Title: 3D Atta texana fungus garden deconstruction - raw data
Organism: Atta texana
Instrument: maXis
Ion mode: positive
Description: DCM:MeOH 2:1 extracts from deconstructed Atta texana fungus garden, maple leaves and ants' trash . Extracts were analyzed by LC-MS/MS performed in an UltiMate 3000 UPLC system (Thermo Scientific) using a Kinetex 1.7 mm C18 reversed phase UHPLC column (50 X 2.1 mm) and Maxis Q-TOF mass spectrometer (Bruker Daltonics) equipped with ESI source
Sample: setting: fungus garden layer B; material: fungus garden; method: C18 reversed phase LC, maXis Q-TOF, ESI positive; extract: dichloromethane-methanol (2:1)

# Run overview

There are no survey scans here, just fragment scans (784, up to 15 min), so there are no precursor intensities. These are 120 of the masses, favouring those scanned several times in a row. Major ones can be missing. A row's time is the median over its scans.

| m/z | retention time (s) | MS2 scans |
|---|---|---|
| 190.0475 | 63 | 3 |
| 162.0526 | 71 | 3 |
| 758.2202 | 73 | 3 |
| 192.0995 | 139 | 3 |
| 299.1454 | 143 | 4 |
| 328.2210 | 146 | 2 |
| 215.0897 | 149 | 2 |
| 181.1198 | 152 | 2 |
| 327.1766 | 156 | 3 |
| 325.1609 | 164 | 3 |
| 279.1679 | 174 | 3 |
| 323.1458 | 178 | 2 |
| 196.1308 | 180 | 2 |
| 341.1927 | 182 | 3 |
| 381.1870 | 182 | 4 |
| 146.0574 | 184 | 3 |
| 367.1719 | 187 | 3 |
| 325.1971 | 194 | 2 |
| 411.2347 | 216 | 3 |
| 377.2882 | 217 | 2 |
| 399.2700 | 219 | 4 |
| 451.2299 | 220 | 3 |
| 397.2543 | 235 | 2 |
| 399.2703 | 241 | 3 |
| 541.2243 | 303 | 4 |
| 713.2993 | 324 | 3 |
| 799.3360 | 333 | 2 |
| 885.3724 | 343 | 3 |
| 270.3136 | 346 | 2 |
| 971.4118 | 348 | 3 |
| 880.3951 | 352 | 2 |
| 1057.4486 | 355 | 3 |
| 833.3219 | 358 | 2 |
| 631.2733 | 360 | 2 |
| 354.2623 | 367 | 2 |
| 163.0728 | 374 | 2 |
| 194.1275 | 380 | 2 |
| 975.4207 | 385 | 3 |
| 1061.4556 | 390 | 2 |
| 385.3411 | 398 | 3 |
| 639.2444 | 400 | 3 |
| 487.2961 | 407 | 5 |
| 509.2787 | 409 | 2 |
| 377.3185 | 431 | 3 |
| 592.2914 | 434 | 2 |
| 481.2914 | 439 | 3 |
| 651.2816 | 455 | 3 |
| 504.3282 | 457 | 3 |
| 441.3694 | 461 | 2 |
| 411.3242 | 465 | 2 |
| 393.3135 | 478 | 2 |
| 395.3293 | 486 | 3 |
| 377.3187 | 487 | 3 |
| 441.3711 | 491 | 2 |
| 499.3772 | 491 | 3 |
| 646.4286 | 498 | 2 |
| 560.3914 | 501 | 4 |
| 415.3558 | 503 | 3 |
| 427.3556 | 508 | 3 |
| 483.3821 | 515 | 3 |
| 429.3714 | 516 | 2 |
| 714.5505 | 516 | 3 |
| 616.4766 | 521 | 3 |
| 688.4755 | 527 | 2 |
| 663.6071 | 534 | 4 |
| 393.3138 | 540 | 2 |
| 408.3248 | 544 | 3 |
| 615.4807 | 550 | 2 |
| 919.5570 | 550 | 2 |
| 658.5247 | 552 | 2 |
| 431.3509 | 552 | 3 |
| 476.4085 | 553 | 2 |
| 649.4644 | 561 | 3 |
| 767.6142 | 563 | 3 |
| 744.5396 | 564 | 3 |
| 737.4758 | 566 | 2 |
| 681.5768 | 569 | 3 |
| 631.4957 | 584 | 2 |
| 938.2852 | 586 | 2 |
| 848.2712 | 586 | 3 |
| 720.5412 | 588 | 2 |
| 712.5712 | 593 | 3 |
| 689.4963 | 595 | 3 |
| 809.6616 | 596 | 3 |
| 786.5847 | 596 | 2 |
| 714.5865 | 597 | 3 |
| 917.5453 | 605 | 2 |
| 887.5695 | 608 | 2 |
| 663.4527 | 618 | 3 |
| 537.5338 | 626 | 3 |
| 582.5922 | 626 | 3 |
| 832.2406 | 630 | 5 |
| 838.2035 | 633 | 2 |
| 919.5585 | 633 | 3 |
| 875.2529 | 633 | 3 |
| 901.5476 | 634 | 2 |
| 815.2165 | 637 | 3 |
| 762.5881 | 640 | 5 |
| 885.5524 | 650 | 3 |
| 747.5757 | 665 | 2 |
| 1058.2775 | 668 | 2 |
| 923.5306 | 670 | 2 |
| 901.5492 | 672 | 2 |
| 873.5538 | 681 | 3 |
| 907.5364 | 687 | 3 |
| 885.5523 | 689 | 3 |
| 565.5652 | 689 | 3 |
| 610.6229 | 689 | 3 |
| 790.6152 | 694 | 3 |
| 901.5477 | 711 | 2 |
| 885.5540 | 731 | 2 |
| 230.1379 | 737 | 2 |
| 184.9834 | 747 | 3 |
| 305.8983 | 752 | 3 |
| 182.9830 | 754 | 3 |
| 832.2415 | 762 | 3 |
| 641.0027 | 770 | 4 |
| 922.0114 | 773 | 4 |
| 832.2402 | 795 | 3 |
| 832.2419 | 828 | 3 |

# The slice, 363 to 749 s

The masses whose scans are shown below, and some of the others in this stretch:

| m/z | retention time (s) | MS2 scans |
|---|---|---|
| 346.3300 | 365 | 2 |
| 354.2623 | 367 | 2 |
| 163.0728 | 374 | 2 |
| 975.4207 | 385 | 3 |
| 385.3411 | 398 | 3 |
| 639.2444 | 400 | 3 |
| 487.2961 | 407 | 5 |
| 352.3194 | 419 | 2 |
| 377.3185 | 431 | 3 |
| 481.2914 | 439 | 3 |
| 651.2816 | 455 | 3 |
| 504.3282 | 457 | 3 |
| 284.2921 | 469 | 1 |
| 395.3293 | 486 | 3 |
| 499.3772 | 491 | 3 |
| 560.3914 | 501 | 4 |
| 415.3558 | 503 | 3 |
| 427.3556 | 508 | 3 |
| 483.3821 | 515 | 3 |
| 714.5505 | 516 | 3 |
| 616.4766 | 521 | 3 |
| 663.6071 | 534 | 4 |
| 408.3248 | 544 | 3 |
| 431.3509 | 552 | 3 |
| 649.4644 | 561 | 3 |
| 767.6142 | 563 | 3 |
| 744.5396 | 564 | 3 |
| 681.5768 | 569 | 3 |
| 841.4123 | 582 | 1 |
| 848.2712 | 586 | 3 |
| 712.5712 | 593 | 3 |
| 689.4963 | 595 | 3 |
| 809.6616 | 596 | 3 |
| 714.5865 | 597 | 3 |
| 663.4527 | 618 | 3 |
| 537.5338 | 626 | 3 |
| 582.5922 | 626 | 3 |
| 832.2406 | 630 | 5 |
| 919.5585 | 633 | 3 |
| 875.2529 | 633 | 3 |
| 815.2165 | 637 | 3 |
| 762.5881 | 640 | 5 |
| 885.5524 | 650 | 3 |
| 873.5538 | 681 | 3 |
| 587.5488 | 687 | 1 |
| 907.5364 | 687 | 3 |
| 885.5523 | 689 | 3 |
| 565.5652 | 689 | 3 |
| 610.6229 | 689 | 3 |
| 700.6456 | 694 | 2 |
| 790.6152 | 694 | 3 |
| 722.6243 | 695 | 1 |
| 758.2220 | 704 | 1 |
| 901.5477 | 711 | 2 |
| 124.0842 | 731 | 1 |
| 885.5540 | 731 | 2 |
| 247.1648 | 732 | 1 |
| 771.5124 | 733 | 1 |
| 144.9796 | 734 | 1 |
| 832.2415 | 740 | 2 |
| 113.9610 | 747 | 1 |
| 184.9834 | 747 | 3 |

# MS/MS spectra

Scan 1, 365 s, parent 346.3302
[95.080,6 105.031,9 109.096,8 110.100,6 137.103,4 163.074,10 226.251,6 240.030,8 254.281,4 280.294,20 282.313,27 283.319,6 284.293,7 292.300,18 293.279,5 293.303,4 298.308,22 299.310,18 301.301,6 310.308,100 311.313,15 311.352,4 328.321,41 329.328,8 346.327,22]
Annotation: Composition C20H44NO3+; not identified further. This scan alone may not settle the call.

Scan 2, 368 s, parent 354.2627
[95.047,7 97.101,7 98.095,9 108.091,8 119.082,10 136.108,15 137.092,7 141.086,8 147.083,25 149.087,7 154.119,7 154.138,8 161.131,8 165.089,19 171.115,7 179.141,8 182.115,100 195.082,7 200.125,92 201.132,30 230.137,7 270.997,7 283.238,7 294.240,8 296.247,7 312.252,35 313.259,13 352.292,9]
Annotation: Tentative composition C20H36NO4+. Much of the strong signal is not assigned to this ion.

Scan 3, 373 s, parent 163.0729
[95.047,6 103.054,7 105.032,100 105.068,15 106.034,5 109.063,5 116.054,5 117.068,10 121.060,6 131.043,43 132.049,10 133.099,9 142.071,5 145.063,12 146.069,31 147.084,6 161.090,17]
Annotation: Losses from the precursor: H2O to 145.063. Formula: undetermined. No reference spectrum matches.

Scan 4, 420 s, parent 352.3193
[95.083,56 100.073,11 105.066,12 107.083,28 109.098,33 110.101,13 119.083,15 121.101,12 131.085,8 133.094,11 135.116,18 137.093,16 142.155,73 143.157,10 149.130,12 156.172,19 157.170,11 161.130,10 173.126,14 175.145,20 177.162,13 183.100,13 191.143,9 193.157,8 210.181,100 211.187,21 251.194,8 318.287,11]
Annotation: Tentative composition C22H42NO2+. This scan alone may not settle the call. Much of the strong signal is not assigned to this ion.

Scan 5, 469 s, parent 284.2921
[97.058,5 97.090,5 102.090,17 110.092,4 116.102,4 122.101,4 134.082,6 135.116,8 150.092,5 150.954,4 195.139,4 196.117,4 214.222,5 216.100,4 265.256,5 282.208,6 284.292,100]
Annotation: Formula: undetermined. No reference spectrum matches.

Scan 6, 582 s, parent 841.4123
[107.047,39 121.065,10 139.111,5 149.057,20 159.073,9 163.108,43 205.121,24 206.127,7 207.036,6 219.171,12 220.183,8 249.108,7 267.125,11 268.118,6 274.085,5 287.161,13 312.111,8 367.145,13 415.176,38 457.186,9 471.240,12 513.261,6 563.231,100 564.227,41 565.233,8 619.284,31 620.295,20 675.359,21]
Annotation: Low-mass fragments fit 163.108 C6H15N2O3+, 121.065 C8H9O+. Formula: undetermined. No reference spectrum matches.

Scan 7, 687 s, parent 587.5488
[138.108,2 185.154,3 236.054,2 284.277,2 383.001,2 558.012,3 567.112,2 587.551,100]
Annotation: Composition C36H72N2NaO2+; not identified further. This ion alone may not settle the call.

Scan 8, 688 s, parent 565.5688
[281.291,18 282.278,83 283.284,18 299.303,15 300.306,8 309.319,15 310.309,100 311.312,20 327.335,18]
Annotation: [M+H]+ of C36H72N2O2; probably N-[2-(hexadecanoylamino)ethyl]octadecanamide, CCCCCCCCCCCCCCCCCC(=O)NCCNC(=O)CCCCCCCCCCCCCCC or a near isomer. This scan alone may not settle the call.
Annotated peaks:
- 282.278 = C18H36NO+
- 310.309 = C20H40NO+

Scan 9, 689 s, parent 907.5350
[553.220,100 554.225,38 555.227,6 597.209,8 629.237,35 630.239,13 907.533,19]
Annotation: Tentative composition C55H72N4NaO6+.
Chance of each structure for C55H72N4O6 [M+Na]+:
- Pheophytin-b, C=Cc1c(C)c2cc3nc(c4c5[nH]c(cc6nc(cc1[nH]2)C(C=O)=C6CC)c(C)c5C(=O)C4C(=O)OC)C(CCC(=O)OCC=C(C)CCCC(C)CCCC(C)CCCC(C)C)C3C, p=13%
- other, p=87%
Annotated peaks:
- 553.220 = C33H30N4NaO3+
- 597.209 = C34H30N4NaO5+
- 907.533 = C55H72N4NaO6+ precursor

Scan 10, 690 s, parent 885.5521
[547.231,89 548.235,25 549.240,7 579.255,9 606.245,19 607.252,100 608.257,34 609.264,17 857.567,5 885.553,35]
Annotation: C55H73N4O6+; most likely C55H72N4O6 as [M+H]+. No structure assigned.

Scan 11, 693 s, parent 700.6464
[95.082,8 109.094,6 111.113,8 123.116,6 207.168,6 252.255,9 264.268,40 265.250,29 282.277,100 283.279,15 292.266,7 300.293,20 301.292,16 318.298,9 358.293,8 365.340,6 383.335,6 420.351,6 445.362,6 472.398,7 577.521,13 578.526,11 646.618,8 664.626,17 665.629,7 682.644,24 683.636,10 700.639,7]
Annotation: Tentative composition C42H86NO6+.

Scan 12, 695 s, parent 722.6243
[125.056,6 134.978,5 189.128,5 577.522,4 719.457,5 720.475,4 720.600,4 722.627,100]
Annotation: Composition C42H85NNaO6+; not identified further. This ion alone may not settle the call.

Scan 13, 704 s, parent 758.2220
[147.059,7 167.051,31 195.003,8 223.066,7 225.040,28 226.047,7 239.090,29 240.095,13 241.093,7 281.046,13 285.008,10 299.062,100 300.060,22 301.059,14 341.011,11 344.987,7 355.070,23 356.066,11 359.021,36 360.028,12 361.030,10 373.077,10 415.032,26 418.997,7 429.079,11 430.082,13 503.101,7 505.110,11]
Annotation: Reads as siloxane background ion.

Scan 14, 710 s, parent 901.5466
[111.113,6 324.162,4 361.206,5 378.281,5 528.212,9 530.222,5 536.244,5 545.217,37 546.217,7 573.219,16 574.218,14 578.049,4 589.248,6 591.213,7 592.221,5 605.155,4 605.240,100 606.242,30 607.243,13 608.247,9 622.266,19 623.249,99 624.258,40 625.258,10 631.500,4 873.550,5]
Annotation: [M+H]+ of C55H72N4O7; a weak lead is C=Cc1c(C)c2cc3nc(c4c5[nH]c(cc6nc(cc1[nH]2)C(C=O)=C6CC)c(C)c5C(=O)C4(O)C(=O)OC)C(CCC(=O)OCC=C(C)CCCC(C)CCCC(C)CCCC(C)C)C3C or something close to it.
Annotated peaks:
- 361.206 = C15H29N4O6+
- 528.212 = C30H30N3O6+
- 536.244 = C34H34NO5+
- 545.217 = C33H29N4O4+
- 574.218 = C34H30N4O5+•
- 591.213 = C35H31N2O7+
- 605.240 = C35H33N4O6+
- 622.266 = C37H38N2O7+•
- 623.249 = C35H35N4O7+
- 624.258 = C35H36N4O7+•
- 873.550 = C54H73N4O6+

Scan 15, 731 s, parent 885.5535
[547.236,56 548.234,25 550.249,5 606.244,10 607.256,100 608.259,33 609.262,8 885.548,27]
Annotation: C55H73N4O6+; most likely C55H72N4O6 as [M+H]+. No structure assigned.
Annotated peaks:
- 547.236 = C33H31N4O4+
- 607.256 = C35H35N4O6+
- 885.548 = C55H73N4O6+ precursor

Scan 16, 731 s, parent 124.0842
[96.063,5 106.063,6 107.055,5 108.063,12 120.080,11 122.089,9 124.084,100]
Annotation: Tentative composition C4H11N3Na+. May be an in-source fragment.

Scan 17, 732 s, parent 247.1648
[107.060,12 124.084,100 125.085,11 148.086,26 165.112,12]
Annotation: Composition C12H19N6+; not identified further. This scan alone may not settle the call. Much of the strong signal is not assigned to this ion.

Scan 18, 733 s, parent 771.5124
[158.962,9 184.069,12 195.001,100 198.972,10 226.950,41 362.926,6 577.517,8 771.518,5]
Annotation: Tentative composition C40H77NaO10P+.

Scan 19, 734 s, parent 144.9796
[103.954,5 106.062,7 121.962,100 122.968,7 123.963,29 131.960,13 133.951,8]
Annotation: Reads as inorganic or metal-containing ion.

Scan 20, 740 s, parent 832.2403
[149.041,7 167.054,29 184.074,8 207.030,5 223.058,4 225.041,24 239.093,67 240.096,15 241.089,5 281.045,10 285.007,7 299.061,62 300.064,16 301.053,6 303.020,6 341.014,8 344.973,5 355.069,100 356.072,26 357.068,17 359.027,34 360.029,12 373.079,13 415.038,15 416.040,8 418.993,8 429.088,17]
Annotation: Reads as siloxane background ion.

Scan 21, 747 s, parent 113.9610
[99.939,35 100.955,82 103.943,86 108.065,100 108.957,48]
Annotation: Reads as inorganic or metal-containing ion.

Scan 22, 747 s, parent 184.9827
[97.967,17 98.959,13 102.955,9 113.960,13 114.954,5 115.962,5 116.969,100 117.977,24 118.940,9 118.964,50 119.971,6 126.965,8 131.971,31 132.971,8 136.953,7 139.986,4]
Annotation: Reads as inorganic or metal-containing ion.

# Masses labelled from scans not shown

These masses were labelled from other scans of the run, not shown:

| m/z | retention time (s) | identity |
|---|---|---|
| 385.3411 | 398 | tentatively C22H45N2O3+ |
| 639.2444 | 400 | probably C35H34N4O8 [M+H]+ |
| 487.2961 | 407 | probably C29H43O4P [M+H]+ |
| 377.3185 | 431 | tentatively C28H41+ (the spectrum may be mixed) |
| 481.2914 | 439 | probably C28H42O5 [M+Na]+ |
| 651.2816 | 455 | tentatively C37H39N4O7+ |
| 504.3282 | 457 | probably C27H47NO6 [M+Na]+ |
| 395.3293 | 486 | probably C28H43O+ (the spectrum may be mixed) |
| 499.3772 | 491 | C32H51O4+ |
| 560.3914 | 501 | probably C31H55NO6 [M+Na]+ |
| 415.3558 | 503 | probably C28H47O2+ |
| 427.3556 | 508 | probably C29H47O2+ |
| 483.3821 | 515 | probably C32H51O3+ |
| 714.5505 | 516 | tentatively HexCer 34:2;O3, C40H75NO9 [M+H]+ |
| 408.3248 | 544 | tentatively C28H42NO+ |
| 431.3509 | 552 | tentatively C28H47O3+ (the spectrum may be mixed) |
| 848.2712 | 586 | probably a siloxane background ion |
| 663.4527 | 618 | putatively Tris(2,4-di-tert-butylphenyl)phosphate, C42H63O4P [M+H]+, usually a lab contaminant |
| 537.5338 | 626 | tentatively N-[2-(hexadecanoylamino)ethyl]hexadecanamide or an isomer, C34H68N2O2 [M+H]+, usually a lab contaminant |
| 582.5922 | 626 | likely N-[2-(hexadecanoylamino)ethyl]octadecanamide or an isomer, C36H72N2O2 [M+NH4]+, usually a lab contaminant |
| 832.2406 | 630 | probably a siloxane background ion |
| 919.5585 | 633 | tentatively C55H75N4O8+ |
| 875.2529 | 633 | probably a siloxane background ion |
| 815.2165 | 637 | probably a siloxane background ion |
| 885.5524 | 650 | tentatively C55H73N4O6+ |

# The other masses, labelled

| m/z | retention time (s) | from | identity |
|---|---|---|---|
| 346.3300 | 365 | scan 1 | probably C20H44NO3+ |
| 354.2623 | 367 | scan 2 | tentatively C20H36NO4+ (the spectrum may be mixed) |
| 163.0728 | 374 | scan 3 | unknown |
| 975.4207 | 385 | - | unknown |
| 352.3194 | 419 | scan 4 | tentatively C22H42NO2+ (the spectrum may be mixed) |
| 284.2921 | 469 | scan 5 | unknown |
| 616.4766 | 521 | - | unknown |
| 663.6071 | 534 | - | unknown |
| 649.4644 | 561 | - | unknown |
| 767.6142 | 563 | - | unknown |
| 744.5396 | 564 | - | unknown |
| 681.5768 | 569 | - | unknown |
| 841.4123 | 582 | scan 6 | unknown |
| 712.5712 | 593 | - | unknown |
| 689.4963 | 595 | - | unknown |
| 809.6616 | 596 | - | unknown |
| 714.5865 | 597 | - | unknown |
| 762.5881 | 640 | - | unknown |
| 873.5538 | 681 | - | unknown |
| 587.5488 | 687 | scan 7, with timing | probably [M+Na]+ of the molecule that gives 565.5652 (likely N-[2-(hexadecanoylamino)ethyl]octadecanamide or an isomer), usually a lab contaminant |
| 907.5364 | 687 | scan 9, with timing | probably [M+Na]+ of the molecule that gives 885.5523 (C55H72N4O6) |
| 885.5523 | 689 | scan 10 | probably C55H72N4O6 [M+H]+ |
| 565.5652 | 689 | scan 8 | likely N-[2-(hexadecanoylamino)ethyl]octadecanamide or an isomer, C36H72N2O2 [M+H]+, usually a lab contaminant |
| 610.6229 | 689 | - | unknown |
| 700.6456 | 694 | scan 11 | tentatively C42H86NO6+ |
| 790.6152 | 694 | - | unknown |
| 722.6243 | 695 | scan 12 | probably C42H85NNaO6+ |
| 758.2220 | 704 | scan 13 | probably a siloxane background ion |
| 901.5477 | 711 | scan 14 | tentatively C=Cc1c(C)c2cc3nc(c4c5[nH]c(cc6nc(cc1[nH]2)C(C=O)=C6CC)c(C)c5C(=O)C4(O)C(=O)OC)C(CCC(=O)OCC=C(C)CCCC(C)CCCC(C)CCCC(C)C)C3C or an isomer, C55H72N4O7 [M+H]+ |
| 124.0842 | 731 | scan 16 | tentatively C4H11N3Na+ |
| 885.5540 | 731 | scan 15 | probably C55H72N4O6 [M+H]+ |
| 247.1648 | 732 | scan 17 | probably C12H19N6+ (the spectrum may be mixed) |
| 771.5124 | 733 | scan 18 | tentatively C40H77NaO10P+ |
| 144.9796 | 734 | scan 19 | probably an inorganic or metal-containing ion |
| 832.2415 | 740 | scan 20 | probably a siloxane background ion |
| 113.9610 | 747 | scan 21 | probably an inorganic or metal-containing ion |
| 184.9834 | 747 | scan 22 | probably an inorganic or metal-containing ion |

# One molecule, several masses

- At 689 s, 2 masses probably come from one molecule, C55H72N4O6: 885.5523 [M+H]+ and 907.5364 [M+Na]+.
- At 689 s, 2 masses probably come from one molecule, likely N-[2-(hexadecanoylamino)ethyl]octadecanamide or an isomer (C36H72N2O2), usually a lab contaminant: 565.5652 [M+H]+ and 587.5488 [M+Na]+.